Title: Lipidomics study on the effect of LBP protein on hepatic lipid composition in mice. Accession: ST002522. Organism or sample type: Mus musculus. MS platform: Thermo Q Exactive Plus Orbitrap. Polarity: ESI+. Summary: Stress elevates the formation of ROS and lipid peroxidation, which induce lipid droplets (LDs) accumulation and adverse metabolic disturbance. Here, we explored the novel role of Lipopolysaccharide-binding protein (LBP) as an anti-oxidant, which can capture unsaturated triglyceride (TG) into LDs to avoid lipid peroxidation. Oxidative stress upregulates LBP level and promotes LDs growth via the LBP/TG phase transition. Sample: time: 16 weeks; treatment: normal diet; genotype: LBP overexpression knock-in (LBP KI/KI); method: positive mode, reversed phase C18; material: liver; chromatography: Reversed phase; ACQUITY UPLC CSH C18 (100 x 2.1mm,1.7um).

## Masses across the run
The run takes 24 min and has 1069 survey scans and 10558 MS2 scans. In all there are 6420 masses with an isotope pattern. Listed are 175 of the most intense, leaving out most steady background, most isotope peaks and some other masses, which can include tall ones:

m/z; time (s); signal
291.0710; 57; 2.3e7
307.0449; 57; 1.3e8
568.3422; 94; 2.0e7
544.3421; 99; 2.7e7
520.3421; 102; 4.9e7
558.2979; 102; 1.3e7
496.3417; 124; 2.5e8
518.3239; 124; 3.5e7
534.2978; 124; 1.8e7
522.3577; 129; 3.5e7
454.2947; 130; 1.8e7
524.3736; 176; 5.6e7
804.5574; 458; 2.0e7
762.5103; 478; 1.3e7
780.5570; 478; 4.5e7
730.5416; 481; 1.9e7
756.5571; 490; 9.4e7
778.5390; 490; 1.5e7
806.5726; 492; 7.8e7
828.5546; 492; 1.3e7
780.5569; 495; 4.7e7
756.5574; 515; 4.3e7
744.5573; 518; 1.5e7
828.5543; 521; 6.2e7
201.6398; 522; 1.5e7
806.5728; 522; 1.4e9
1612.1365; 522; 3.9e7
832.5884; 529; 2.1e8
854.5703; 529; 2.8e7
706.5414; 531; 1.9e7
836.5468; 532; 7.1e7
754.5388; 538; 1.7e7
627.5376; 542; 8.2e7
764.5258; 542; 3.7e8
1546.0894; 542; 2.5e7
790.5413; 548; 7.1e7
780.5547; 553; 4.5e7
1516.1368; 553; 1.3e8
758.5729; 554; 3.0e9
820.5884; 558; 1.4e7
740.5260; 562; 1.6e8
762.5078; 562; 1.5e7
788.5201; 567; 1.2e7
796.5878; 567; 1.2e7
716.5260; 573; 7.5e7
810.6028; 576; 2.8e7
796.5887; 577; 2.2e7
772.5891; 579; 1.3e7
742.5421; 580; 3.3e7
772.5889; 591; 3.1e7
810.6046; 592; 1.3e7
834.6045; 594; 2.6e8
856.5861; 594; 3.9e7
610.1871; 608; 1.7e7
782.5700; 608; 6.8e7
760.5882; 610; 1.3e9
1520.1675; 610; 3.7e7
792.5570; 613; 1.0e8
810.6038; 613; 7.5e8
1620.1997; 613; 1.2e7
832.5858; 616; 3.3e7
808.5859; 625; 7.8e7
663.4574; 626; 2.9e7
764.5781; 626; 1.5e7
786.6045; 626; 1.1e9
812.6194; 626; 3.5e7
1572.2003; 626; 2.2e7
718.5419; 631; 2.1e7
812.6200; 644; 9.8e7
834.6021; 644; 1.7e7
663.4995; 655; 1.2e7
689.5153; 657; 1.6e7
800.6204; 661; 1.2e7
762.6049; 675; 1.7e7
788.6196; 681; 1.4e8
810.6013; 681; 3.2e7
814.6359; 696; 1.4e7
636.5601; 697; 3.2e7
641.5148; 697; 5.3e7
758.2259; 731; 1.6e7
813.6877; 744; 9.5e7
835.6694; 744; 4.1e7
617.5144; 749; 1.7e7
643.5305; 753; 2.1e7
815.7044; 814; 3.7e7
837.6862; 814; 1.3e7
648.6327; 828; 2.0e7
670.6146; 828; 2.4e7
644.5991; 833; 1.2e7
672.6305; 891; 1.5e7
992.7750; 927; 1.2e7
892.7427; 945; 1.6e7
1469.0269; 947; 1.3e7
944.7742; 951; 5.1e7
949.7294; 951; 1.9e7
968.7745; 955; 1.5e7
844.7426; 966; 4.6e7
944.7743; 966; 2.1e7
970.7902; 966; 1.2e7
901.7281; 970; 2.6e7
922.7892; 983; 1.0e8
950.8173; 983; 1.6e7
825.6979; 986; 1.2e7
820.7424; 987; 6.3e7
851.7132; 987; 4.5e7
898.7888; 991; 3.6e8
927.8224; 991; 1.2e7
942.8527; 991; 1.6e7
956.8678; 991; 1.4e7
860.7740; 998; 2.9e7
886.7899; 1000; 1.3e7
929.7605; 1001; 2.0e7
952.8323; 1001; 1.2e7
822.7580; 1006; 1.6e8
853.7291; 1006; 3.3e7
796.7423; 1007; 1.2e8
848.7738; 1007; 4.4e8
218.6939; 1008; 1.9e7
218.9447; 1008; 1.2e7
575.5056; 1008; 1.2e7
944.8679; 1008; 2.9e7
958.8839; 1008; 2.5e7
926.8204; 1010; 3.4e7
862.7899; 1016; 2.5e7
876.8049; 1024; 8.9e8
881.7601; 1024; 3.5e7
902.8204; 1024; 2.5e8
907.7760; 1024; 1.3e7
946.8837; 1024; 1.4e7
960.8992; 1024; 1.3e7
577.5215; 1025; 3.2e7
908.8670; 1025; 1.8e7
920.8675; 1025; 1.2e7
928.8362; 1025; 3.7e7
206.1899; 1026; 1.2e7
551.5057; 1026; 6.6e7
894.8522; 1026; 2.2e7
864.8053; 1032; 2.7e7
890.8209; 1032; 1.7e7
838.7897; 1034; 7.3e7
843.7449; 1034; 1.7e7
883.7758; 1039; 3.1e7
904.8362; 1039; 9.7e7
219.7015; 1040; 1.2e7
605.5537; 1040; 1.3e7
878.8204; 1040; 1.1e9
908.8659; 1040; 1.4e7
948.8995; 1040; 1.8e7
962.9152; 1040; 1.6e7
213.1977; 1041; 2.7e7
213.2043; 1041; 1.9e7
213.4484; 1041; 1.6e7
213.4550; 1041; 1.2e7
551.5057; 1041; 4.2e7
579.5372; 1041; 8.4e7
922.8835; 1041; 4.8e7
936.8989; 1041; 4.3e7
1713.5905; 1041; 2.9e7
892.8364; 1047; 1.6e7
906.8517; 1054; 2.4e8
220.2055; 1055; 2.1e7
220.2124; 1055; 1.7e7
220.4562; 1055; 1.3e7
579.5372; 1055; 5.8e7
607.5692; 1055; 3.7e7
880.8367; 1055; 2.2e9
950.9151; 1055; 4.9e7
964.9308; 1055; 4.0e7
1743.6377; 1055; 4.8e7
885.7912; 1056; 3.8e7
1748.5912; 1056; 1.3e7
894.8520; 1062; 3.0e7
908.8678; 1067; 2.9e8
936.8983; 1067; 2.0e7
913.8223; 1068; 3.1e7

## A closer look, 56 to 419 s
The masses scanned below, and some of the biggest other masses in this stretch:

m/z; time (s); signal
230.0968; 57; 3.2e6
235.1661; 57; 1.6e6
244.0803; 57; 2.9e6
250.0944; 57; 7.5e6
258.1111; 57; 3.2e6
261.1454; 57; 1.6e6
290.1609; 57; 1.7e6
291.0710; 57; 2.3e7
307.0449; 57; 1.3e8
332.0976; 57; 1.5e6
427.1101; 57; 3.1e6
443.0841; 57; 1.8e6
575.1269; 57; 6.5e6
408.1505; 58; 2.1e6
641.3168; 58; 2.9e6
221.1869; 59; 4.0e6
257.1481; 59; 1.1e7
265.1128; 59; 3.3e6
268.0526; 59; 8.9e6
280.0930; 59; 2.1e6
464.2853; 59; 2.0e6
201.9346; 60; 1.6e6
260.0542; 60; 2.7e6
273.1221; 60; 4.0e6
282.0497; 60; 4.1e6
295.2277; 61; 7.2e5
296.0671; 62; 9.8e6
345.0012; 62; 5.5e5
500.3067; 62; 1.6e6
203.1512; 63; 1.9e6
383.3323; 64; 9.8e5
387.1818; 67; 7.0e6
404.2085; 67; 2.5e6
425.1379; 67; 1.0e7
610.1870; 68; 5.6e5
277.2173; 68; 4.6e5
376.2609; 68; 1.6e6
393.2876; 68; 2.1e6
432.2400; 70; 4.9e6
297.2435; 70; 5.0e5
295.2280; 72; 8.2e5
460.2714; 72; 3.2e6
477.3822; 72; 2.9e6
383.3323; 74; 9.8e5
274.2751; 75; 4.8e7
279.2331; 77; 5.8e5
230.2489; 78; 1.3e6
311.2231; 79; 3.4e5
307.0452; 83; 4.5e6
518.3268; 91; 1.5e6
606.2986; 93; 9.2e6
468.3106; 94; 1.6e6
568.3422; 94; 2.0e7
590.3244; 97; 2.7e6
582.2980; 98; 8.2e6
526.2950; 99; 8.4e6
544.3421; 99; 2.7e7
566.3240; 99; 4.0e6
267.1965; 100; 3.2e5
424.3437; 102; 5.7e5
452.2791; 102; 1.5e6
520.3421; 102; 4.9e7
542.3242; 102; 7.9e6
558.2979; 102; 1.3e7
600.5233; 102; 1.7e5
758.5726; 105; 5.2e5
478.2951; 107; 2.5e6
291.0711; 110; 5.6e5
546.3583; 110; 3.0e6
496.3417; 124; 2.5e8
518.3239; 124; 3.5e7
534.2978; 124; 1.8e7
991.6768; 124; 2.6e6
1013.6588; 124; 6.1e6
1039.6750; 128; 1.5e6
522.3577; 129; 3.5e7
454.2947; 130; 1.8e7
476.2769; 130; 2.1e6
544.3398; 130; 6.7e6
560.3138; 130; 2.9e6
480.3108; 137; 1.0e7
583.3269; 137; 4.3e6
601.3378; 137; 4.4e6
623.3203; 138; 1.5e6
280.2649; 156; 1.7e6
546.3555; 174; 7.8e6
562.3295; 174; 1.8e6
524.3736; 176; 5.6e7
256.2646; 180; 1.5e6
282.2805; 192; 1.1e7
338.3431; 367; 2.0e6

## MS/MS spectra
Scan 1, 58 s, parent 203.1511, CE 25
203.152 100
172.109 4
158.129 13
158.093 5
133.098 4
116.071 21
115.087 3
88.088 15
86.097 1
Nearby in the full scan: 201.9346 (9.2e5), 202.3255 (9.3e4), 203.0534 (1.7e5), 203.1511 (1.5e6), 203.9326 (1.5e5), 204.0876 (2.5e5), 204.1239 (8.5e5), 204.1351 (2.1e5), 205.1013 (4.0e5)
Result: Tentatively Symmetric dimethylarginine, CN=C(NC)NCCCC(N)C(=O)O (C8H18N4O2, [M+H]+). Estimated probability 0.51. Class: Carboxylic acids and derivatives.
Peak formulas, by exact mass:
  86.097 = C5H12N+
  88.088 = C3H10N3+
  115.087 = C5H11N2O+ (loss of C3H8N2O)
  116.071 = C5H10NO2+ (loss of C3H9N3)
  133.098 = C5H13N2O2+ (loss of C3H6N2)
  158.093 = C6H12N3O2+ (loss of C2H7N)
  158.129 = C7H16N3O+ (loss of CH3NO)
  172.109 = C7H14N3O2+ (loss of CH5N)
  203.152 = C8H19N4O2+ precursor
Possible structures for C8H18N4O2 [M+H]+ (probability):
  0.51 Symmetric dimethylarginine, CN=C(NC)NCCCC(N)C(=O)O
  0.12 N,N-dimethylarginine, [H]N=C(NCCCC(N)C(=O)O)N(C)C
  0.37 other

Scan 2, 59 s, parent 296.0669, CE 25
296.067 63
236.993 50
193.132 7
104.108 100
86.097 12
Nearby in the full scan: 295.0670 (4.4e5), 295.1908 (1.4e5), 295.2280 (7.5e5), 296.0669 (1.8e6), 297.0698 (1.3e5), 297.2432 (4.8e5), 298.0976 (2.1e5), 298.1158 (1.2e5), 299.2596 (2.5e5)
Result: Glycero-3-phosphocholine, C[N+](C)(C)CCOP(=O)([O-])OCC(O)CO; C8H20NO6P, [M+K]+. No standard was run. Estimated probability 0.95. Class: Glycerophospholipids.
Peak formulas, by exact mass:
  86.097 = C5H12N+
  104.108 = C5H14NO+ choline
  296.067 = C8H20KNO6P+ precursor
Possible structures for C8H20NO6P [M+K]+ (probability):
  0.95 Glycero-3-phosphocholine, C[N+](C)(C)CCOP(=O)([O-])OCC(O)CO
  0.05 other

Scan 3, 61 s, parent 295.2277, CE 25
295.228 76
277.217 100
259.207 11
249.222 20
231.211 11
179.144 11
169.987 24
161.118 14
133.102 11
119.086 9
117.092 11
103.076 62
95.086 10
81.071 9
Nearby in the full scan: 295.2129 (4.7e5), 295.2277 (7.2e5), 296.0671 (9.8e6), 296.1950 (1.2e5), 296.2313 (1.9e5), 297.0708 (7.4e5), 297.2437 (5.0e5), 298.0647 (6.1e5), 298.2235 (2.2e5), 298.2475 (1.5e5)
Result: Ion formula probably C18H31O3+.

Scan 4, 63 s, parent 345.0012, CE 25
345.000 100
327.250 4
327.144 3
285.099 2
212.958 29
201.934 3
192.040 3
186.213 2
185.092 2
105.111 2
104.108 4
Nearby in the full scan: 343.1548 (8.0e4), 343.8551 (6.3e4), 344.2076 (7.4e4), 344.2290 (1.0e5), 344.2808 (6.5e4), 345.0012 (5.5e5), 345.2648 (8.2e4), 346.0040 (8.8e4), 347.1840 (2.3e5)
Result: Formula candidates: C6H11N4O9P2+ 0.14. Neutral losses: C5H8O4 to 212.958. Fragments with one fitting formula: 104.108 C5H14NO+.

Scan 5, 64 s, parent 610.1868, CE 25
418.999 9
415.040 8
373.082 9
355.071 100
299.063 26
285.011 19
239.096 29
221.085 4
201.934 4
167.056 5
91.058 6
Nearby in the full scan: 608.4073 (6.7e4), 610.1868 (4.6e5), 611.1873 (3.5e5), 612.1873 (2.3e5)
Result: Reads as siloxane background ion. Estimated probability 0.95.

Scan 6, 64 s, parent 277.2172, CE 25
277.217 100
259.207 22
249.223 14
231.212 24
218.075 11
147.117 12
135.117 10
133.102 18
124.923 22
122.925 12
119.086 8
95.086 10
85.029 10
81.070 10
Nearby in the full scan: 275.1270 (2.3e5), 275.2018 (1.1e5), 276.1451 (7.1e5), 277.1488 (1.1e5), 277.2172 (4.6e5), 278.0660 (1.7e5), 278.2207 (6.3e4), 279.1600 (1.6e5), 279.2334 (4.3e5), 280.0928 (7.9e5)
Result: Neutral losses: H2O to 259.207, CO to 249.223, CH2O2 to 231.212. Fragments with one fitting formula: 133.102 C10H13+, 95.086 C7H11+, 85.029 C4H5O2+, 81.070 C6H9+.

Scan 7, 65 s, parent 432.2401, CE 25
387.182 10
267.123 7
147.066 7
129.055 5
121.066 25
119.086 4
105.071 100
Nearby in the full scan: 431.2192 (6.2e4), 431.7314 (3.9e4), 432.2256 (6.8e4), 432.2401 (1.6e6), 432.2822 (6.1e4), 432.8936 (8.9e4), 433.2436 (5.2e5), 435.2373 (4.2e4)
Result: Ion formula C24H34NO6+; adduct and structure open. Estimated probability 1.00.
Peak formulas, by exact mass:
  105.071 = C8H9+
  119.086 = C9H11+
  121.066 = C8H9O+
  129.055 = C6H9O3+
  147.066 = C6H11O4+

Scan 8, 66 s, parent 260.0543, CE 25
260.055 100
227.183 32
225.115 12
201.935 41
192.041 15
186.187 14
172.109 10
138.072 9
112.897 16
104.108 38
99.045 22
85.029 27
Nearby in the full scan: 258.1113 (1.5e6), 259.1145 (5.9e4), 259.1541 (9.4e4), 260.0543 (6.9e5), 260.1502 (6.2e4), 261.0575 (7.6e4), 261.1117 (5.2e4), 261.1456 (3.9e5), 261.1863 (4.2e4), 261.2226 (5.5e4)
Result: Ion formula C11H11NNaO5+; adduct and structure open. This ion alone may not settle the call.

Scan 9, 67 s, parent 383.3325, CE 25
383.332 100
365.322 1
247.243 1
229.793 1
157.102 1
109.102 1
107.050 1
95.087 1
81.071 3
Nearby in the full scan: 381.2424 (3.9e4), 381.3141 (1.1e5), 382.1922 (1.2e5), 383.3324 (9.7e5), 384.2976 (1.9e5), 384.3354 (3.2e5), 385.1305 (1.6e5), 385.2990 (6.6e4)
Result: Tentatively 3,5-cholestadien-7-one, CC(C)CCCC(C)C1CCC2C3C(=O)C=C4C=CCCC4(C)C3CCC12C (C27H42O, [M+H]+). Estimated probability 0.51. Class: Steroids and steroid derivatives.
Peak formulas, by exact mass:
  81.071 = C6H9+
  95.087 = C7H11+
  107.050 = C7H7O+
  109.102 = C8H13+
  157.102 = C12H13+
  247.243 = C18H31+
  383.332 = C27H43O+ precursor
Possible structures (probability):
  0.51 3,5-cholestadien-7-one, CC(C)CCCC(C)C1CCC2C3C(=O)C=C4C=CCCC4(C)C3CCC12C as [M+H]+
  0.13 CC(C)CCCC(C)C1CCC2C3=CC=C4CC(=O)CCC4(C)C3CCC21C as [M+H]+
  0.04 7-Oxocholesterol, CC(C)CCCC(C)C1CCC2C3C(=O)C=C4CC(O)CCC4(C)C3CCC12C as [M+H-H2O]+
  0.04 CC(C)CCCC(C)C1CCC2C3C(C=O)=C4C=CCCC4(C)C3CCC12C as [M+H]+
  0.28 other

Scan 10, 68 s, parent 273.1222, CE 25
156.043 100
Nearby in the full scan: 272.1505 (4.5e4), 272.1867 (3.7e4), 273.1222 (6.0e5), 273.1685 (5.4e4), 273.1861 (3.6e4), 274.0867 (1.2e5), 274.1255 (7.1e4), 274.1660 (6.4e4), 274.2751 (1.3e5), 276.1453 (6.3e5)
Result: Ion formula C10H22KN2O4+; adduct and structure open. This ion alone may not settle the call. Estimated probability 0.93.
Peak formulas, by exact mass:
  156.043 = C5H11KNO2+

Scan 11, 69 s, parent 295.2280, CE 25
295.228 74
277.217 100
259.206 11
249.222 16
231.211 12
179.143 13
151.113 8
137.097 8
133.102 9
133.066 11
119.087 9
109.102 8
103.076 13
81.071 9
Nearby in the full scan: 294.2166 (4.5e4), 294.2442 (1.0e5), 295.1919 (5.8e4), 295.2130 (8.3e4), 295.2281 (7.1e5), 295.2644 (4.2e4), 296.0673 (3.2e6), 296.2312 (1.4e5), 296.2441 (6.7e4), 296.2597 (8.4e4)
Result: Ion formula C18H31O3+; adduct and structure open.

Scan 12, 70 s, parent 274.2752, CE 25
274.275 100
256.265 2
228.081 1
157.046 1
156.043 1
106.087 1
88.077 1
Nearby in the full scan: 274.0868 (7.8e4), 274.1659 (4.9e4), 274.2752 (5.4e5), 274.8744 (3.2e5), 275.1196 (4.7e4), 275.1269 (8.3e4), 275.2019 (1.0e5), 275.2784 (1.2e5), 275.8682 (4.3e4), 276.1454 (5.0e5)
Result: [M+H]+ of C16H35NO2; a weak lead is Lauryldiethanolamine, CCCCCCCCCCCCN(CCO)CCO or something close to it. Estimated probability 0.62.
Peak formulas, by exact mass:
  88.077 = C4H10NO+
  106.087 = C4H12NO2+
  256.265 = C16H34NO+ (loss of H2O)
  274.275 = C16H36NO2+ precursor

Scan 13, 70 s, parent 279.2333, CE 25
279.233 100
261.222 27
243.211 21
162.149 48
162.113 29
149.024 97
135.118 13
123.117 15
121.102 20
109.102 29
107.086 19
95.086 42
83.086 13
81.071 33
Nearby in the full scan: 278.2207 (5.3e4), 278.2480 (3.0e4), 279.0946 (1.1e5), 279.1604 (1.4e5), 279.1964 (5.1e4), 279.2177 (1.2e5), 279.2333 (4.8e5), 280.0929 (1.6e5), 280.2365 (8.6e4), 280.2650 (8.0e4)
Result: Ion formula C18H31O2+; adduct and structure open.

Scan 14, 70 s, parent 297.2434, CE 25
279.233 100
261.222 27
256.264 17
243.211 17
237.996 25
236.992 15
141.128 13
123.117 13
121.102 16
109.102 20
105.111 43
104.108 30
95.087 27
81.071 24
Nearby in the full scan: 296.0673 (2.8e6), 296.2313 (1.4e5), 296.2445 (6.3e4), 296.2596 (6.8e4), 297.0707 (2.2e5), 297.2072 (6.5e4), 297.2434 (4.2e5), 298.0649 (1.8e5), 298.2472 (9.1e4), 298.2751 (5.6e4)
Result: Ion formula C18H33O3+; adduct and structure open.

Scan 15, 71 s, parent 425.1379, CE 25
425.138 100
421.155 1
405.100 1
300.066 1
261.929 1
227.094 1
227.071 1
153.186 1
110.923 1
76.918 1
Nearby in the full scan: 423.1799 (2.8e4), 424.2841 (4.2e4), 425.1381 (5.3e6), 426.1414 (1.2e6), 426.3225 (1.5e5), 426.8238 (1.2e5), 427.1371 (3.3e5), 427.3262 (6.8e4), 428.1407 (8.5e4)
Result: Ion formula probably C22H26KO6+. This ion alone may not settle the call.

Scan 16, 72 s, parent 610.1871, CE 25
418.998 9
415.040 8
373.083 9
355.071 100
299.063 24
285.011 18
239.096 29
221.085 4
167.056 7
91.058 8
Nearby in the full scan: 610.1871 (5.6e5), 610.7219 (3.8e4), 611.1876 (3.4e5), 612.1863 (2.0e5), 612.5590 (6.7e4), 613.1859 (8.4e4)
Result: Reads as siloxane background ion. Estimated probability 0.95.

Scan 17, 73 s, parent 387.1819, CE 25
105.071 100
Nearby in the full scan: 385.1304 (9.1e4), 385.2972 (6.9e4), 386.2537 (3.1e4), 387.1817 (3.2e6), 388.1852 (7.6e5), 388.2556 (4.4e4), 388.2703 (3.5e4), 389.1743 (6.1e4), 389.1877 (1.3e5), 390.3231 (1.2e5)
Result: Elutes with scan 15, and the two masses fit one molecule, C22H26O6, as [M+K]+ there and [M+H]+ here. The ion is then C22H27O6+.
Peak formulas, by exact mass:
  105.071 = C8H9+

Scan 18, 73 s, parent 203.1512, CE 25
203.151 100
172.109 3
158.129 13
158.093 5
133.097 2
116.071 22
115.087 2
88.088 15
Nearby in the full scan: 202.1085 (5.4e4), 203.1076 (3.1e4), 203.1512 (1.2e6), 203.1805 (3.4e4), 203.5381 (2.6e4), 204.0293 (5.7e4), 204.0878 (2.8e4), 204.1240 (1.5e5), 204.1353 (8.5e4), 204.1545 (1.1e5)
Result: Tentatively Symmetric dimethylarginine, CN=C(NC)NCCCC(N)C(=O)O (C8H18N4O2, [M+H]+). Estimated probability 0.52. Class: Carboxylic acids and derivatives.
Peak formulas, by exact mass:
  88.088 = C3H10N3+
  115.087 = C5H11N2O+ (loss of C3H8N2O)
  116.071 = C5H10NO2+ (loss of C3H9N3)
  133.097 = C5H13N2O2+ (loss of C3H6N2)
  158.093 = C6H12N3O2+ (loss of C2H7N)
  158.129 = C7H16N3O+ (loss of CH3NO)
  172.109 = C7H14N3O2+ (loss of CH5N)
  203.151 = C8H19N4O2+ precursor
Possible structures for C8H18N4O2 [M+H]+ (probability):
  0.52 Symmetric dimethylarginine, CN=C(NC)NCCCC(N)C(=O)O
  0.12 N,N-dimethylarginine, [H]N=C(NCCCC(N)C(=O)O)N(C)C
  0.36 other

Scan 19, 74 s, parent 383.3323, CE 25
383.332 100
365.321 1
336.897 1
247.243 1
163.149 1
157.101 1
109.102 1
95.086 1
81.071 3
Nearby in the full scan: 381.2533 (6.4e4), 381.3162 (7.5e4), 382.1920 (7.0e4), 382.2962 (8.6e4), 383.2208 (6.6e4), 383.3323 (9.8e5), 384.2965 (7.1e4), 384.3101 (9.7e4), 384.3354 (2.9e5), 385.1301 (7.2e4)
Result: Tentatively 3,5-cholestadien-7-one, CC(C)CCCC(C)C1CCC2C3C(=O)C=C4C=CCCC4(C)C3CCC12C (C27H42O, [M+H]+). Estimated probability 0.51. Class: Steroids and steroid derivatives.
Peak formulas, by exact mass:
  81.071 = C6H9+
  95.086 = C7H11+
  109.102 = C8H13+
  163.149 = C12H19+
  383.332 = C27H43O+ precursor
Possible structures (probability):
  0.51 3,5-cholestadien-7-one, CC(C)CCCC(C)C1CCC2C3C(=O)C=C4C=CCCC4(C)C3CCC12C as [M+H]+
  0.13 CC(C)CCCC(C)C1CCC2C3=CC=C4CC(=O)CCC4(C)C3CCC21C as [M+H]+
  0.04 7-Oxocholesterol, CC(C)CCCC(C)C1CCC2C3C(=O)C=C4CC(O)CCC4(C)C3CCC12C as [M+H-H2O]+
  0.04 CC(C)CCCC(C)C1CCC2C3C(C=O)=C4C=CCCC4(C)C3CCC12C as [M+H]+
  0.28 other

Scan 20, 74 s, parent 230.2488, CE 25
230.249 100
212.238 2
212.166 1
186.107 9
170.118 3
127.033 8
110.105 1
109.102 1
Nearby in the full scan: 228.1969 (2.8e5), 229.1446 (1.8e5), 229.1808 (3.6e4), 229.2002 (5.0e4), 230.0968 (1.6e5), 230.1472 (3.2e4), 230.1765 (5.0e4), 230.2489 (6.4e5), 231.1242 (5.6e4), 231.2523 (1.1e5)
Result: Ion formula probably C14H32NO+.

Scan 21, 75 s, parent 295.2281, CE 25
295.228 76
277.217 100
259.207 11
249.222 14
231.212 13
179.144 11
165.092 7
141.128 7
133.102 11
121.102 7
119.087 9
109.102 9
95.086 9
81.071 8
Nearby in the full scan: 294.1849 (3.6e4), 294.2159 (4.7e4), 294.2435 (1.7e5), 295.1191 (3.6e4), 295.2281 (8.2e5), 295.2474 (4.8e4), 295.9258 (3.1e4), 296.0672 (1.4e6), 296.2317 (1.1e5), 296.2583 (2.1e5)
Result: C18H31O3+; most likely C18H30O3 as [M+H]+. No structure assigned.

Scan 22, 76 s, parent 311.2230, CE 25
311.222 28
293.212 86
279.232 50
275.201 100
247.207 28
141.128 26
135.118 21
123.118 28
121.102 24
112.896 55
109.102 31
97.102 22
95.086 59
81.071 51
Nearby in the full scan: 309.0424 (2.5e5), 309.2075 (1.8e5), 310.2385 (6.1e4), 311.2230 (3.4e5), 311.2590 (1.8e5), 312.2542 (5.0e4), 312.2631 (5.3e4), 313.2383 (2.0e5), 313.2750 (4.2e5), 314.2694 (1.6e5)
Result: Ion formula C18H31O4+; adduct and structure open. Estimated probability 1.00.
Peak formulas, by exact mass:
  81.071 = C6H9+
  95.086 = C7H11+
  97.102 = C7H13+
  109.102 = C8H13+
  121.102 = C9H13+
  123.118 = C9H15+
  135.118 = C10H15+
  141.128 = C9H17O+
  247.207 = C17H27O+ (loss of CH2O2 + H2O)
  311.222 = C18H31O4+ precursor

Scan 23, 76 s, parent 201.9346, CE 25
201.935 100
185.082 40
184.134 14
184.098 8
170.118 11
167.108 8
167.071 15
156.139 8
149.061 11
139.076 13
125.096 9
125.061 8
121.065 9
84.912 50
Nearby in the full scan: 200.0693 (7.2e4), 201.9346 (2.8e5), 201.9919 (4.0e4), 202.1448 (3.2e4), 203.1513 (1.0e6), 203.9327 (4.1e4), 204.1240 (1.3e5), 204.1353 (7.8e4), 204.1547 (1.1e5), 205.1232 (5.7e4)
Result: No annotation.

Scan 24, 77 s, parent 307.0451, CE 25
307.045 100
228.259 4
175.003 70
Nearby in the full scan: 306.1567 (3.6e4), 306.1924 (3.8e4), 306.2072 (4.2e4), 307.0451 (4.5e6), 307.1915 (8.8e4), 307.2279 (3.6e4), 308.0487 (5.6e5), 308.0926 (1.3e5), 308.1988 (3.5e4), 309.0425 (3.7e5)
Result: Formula candidates: C8H12N4O7P+ 0.26. Neutral losses: C5H8O4 to 175.003.

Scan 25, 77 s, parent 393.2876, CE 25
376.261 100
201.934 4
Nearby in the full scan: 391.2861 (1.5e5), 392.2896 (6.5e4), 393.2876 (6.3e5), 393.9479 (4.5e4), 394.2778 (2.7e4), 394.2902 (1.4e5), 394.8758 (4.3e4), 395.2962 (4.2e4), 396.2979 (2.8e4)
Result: Ion formula probably C21H37N4O3+. This scan alone may not settle the call.

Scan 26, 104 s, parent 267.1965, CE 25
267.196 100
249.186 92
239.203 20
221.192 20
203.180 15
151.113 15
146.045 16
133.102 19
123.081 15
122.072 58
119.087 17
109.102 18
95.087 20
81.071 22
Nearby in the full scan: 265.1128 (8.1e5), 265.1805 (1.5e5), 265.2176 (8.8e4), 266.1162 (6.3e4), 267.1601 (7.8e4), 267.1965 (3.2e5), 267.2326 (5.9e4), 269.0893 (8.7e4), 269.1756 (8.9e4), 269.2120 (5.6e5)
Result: Ion formula C16H27O3+; adduct and structure open. Estimated probability 1.00.
Peak formulas, by exact mass:
  81.071 = C6H9+
  95.087 = C7H11+
  109.102 = C8H13+
  119.087 = C9H11+
  123.081 = C8H11O+
  133.102 = C10H13+
  151.113 = C10H15O+
  203.180 = C15H23+ (loss of CH2O2 + H2O)
  221.192 = C15H25O+ (loss of CH2O2)
  239.203 = C15H27O2+ (loss of CO)
  249.186 = C16H25O2+ (loss of H2O)
  267.196 = C16H27O3+ precursor

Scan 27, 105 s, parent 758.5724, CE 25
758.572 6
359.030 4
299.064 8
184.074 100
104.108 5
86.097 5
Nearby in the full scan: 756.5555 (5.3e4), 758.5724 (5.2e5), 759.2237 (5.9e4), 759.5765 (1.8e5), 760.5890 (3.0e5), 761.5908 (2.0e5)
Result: phosphatidylcholine; PC 34:2; C42H80NO8P; [M+H]+.
Peak formulas, by exact mass:
  86.097 = C5H12N+
  104.108 = C5H14NO+
  184.074 = C5H15NO4P+
  758.572 = C42H81NO8P+ precursor

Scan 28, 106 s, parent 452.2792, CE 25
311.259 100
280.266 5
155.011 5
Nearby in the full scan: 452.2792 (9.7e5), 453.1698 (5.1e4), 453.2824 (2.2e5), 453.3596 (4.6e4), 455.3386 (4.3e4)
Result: [M+H]+ of LPE 16:1, C21H42NO7P (rule-based lipid annotation).
Peak formulas, by exact mass:
  155.011 = C3H8O5P+
  280.266 = C18H34NO+

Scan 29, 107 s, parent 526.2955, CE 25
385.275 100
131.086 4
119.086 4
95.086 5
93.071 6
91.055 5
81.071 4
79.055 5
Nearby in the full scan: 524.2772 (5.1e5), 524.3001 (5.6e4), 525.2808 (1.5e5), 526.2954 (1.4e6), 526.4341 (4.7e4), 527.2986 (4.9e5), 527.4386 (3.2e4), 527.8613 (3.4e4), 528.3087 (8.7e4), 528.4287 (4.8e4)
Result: Level 3: LPE 22:6 | C27H44NO7P | [M+H]+.
Peak formulas, by exact mass:
  79.055 = C6H7+
  81.071 = C6H9+
  91.055 = C7H7+
  93.071 = C7H9+
  95.086 = C7H11+
  119.086 = C9H11+
  131.086 = C10H11+

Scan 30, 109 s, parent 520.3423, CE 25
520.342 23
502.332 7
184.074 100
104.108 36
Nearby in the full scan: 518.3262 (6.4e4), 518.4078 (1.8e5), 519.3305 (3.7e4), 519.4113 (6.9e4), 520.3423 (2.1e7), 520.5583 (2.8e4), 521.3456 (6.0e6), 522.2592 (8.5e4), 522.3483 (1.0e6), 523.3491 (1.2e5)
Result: Fragments are those of a lysophosphatidylcholine. Mass fits LPC 18:2, C26H50NO7P, as [M+H]+. Double-bond position and branching are not determined.
Peak formulas, by exact mass:
  104.108 = C5H14NO+
  184.074 = C5H15NO4P+
  502.332 = C26H49NO6P+ (loss of H2O)
  520.342 = C26H51NO7P+ precursor

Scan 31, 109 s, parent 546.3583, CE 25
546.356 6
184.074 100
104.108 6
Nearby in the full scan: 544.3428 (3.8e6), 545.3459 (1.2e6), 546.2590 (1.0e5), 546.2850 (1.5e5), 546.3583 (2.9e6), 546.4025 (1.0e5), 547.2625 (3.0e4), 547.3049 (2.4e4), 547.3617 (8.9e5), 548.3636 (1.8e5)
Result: Fragments are those of a lysophosphatidylcholine. Mass fits LPC 20:3, C28H52NO7P, as [M+H]+. Double-bond position and branching are not determined.
Peak formulas, by exact mass:
  104.108 = C5H14NO+
  184.074 = C5H15NO4P+
  546.356 = C28H53NO7P+ precursor

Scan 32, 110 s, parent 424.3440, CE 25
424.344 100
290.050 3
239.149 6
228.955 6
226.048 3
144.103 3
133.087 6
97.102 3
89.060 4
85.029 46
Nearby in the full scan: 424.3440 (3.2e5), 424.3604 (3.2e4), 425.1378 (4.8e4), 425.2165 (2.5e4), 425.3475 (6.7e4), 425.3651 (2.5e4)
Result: Ion formula C25H46NO4+; adduct and structure open. Estimated probability 0.97. Class: Fatty Acyls.
Peak formulas, by exact mass:
  85.029 = C4H5O2+
  97.102 = C7H13+
  144.103 = C7H14NO2+
  424.344 = C25H46NO4+ precursor

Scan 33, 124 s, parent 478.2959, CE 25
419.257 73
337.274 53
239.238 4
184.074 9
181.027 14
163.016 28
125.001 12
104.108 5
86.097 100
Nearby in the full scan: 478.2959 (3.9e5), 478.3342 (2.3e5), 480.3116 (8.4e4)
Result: Ion formula C23H45NO7P+; adduct and structure open. Estimated probability 1.00. Class: Glycerophospholipids.
Peak formulas, by exact mass:
  86.097 = C5H12N+
  104.108 = C5H14NO+
  125.001 = C2H6O4P+
  163.016 = C5H8O4P+
  181.027 = C5H10O5P+
  184.074 = C5H15NO4P+

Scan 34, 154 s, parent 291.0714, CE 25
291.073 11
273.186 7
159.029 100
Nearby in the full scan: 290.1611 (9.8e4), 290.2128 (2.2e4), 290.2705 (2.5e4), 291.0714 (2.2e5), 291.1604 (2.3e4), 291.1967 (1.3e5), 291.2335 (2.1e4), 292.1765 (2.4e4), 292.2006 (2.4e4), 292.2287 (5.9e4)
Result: Tentatively Inosine, O=c1nc[nH]c2c1ncn2C1OC(CO)C(O)C1O (C10H12N4O5, [M+Na]+). This spectrum alone may not be enough to confirm it. Estimated probability 0.63.
Peak formulas, by exact mass:
  159.029 = C5H4N4NaO+
  291.073 = C10H12N4NaO5+ precursor
Possible structures for C10H12N4O5 [M+Na]+ (probability):
  0.63 Inosine, O=c1nc[nH]c2c1ncn2C1OC(CO)C(O)C1O
  0.37 other

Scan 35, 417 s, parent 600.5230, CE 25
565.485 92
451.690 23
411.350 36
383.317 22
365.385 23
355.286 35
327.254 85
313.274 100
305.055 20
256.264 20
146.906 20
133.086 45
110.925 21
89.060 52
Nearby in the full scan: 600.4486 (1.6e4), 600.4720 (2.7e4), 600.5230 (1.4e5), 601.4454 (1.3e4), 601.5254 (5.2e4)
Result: triacylglycerol; TG 32:0; C35H66O6; [M+NH4]+.
Peak formulas, by exact mass:
  383.317 = C23H43O4+
  411.350 = C25H47O4+

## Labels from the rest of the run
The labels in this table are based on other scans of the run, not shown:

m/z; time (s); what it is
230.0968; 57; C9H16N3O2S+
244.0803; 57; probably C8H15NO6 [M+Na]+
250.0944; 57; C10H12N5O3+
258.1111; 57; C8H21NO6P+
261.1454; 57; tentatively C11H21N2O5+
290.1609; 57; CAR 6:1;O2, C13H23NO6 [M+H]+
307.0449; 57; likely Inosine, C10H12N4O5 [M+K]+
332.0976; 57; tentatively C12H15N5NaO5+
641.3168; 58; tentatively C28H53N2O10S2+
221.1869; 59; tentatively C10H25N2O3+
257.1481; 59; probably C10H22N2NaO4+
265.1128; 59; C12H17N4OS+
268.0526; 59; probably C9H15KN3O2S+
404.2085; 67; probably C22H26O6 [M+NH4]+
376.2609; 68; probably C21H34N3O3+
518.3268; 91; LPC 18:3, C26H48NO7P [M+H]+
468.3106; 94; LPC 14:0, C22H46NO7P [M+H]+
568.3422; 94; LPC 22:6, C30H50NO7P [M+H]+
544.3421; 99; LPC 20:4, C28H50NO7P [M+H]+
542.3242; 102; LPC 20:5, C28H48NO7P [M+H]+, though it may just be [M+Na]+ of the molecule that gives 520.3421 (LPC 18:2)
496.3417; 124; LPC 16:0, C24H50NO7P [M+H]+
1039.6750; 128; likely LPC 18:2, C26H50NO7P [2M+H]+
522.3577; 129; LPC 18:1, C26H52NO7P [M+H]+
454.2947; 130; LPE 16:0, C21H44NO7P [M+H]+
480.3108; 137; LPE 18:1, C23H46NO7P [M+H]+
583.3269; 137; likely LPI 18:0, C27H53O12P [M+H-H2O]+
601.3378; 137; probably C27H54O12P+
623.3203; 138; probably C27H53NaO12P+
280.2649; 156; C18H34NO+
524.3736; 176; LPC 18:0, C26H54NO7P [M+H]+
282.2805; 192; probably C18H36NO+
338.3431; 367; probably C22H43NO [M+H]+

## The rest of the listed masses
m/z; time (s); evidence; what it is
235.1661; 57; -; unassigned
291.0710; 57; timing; probably [M+Na]+ of the molecule that gives 307.0449 (likely Inosine)
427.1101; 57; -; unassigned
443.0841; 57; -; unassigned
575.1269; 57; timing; probably [2M+K]+ of the molecule that gives 307.0449 (likely Inosine)
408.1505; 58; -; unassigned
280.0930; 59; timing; probably [M+Na]+ of the molecule that gives 296.0671 (Glycero-3-phosphocholine)
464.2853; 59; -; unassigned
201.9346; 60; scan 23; unassigned
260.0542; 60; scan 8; probably C11H11NNaO5+
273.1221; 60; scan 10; probably C10H22KN2O4+
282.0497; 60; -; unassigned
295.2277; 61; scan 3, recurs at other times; tentatively C18H31O3+ (perhaps background, or a peak's tail)
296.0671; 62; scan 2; Glycero-3-phosphocholine, C8H20NO6P [M+K]+
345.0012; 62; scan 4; unassigned
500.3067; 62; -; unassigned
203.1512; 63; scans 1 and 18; tentatively Symmetric dimethylarginine, C8H18N4O2 [M+H]+
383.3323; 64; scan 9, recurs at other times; tentatively 3,5-cholestadien-7-one, C27H42O [M+H]+ (perhaps background, or a peak's tail)
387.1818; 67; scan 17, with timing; probably [M+H]+ of the molecule that gives 404.2085 (C22H26O6)
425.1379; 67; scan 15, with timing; probably [M+K]+ of the molecule that gives 404.2085 (C22H26O6)
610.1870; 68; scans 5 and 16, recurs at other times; probably a siloxane background ion (perhaps background, or a peak's tail)
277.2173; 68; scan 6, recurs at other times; unassigned (perhaps background, or a peak's tail)
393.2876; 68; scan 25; tentatively C21H37N4O3+
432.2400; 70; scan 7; C24H34NO6+
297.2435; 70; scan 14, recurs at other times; probably C18H33O3+ (perhaps background, or a peak's tail)
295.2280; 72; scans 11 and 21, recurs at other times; probably C18H30O3 [M+H]+ (perhaps background, or a peak's tail)
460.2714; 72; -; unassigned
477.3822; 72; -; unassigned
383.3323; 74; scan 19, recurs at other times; tentatively 3,5-cholestadien-7-one, C27H42O [M+H]+ (perhaps background, or a peak's tail)
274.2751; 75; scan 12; tentatively Lauryldiethanolamine or an isomer, C16H35NO2 [M+H]+, usually a lab contaminant
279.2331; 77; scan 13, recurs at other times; probably C18H31O2+ (perhaps background, or a peak's tail)
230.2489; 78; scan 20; tentatively C14H32NO+
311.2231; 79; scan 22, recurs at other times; C18H31O4+ (perhaps background, or a peak's tail)
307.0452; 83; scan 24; unassigned
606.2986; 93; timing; probably [M+K]+ of the molecule that gives 568.3422 (LPC 22:6)
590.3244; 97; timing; probably [M+Na]+ of the molecule that gives 568.3422 (LPC 22:6)
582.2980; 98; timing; probably [M+K]+ of the molecule that gives 544.3421 (LPC 20:4)
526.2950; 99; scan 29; LPE 22:6, C27H44NO7P [M+H]+
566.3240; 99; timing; probably [M+Na]+ of the molecule that gives 544.3421 (LPC 20:4)
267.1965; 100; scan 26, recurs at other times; C16H27O3+ (perhaps background, or a peak's tail)
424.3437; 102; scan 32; C25H46NO4+
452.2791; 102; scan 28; LPE 16:1, C21H42NO7P [M+H]+
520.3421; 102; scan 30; LPC 18:2, C26H50NO7P [M+H]+
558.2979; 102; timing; probably [M+K]+ of the molecule that gives 520.3421 (LPC 18:2)
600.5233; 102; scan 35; TG 32:0, C35H66O6 [M+NH4]+
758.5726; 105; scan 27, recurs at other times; PC 34:2, C42H80NO8P [M+H]+ (perhaps background, or a peak's tail)
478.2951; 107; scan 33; C23H45NO7P+
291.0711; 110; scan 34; tentatively Inosine, C10H12N4O5 [M+Na]+
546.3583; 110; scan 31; LPC 20:3, C28H52NO7P [M+H]+
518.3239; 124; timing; probably [M+Na]+ of the molecule that gives 496.3417 (LPC 16:0)
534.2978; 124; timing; probably [M+K]+ of the molecule that gives 496.3417 (LPC 16:0)
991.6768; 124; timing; probably [2M+H]+ of the molecule that gives 496.3417 (LPC 16:0)
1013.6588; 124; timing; probably [2M+Na]+ of the molecule that gives 496.3417 (LPC 16:0)
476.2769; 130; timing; probably [M+Na]+ of the molecule that gives 454.2947 (LPE 16:0)
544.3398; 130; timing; probably [M+Na]+ of the molecule that gives 522.3577 (LPC 18:1)
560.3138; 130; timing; probably [M+K]+ of the molecule that gives 522.3577 (LPC 18:1)
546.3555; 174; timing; probably [M+Na]+ of the molecule that gives 524.3736 (LPC 18:0)
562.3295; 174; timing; probably [M+K]+ of the molecule that gives 524.3736 (LPC 18:0)
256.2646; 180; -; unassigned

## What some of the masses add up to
- At 57 s, 3 masses probably come from one molecule, likely Inosine (C10H12N4O5): 307.0449 [M+K]+, 291.0710 [M+Na]+ and 575.1269 [2M+K]+.
- At 62 s, 2 masses probably come from one molecule, Glycero-3-phosphocholine (C8H20NO6P): 296.0671 [M+K]+ and 280.0930 [M+Na]+.
- At 67 s, 3 masses probably come from one molecule, C22H26O6: 404.2085 [M+NH4]+, 387.1818 [M+H]+ and 425.1379 [M+K]+.
- At 94 s, 3 masses probably come from one molecule, LPC 22:6 (C30H50NO7P): 568.3422 [M+H]+, 590.3244 [M+Na]+ and 606.2986 [M+K]+.
- At 99 s, 3 masses probably come from one molecule, LPC 20:4 (C28H50NO7P): 544.3421 [M+H]+, 566.3240 [M+Na]+ and 582.2980 [M+K]+.
- At 102 s, 2 masses probably come from one molecule, LPC 18:2 (C26H50NO7P): 520.3421 [M+H]+ and 558.2979 [M+K]+.
- At 124 s, 5 masses probably come from one molecule, LPC 16:0 (C24H50NO7P): 496.3417 [M+H]+, 518.3239 [M+Na]+, 534.2978 [M+K]+, 991.6768 [2M+H]+ and 1013.6588 [2M+Na]+.
- At 129 s, 3 masses probably come from one molecule, LPC 18:1 (C26H52NO7P): 522.3577 [M+H]+, 544.3398 [M+Na]+ and 560.3138 [M+K]+.
- At 130 s, 2 masses probably come from one molecule, LPE 16:0 (C21H44NO7P): 454.2947 [M+H]+ and 476.2769 [M+Na]+.
- At 176 s, 3 masses probably come from one molecule, LPC 18:0 (C26H54NO7P): 524.3736 [M+H]+, 546.3555 [M+Na]+ and 562.3295 [M+K]+.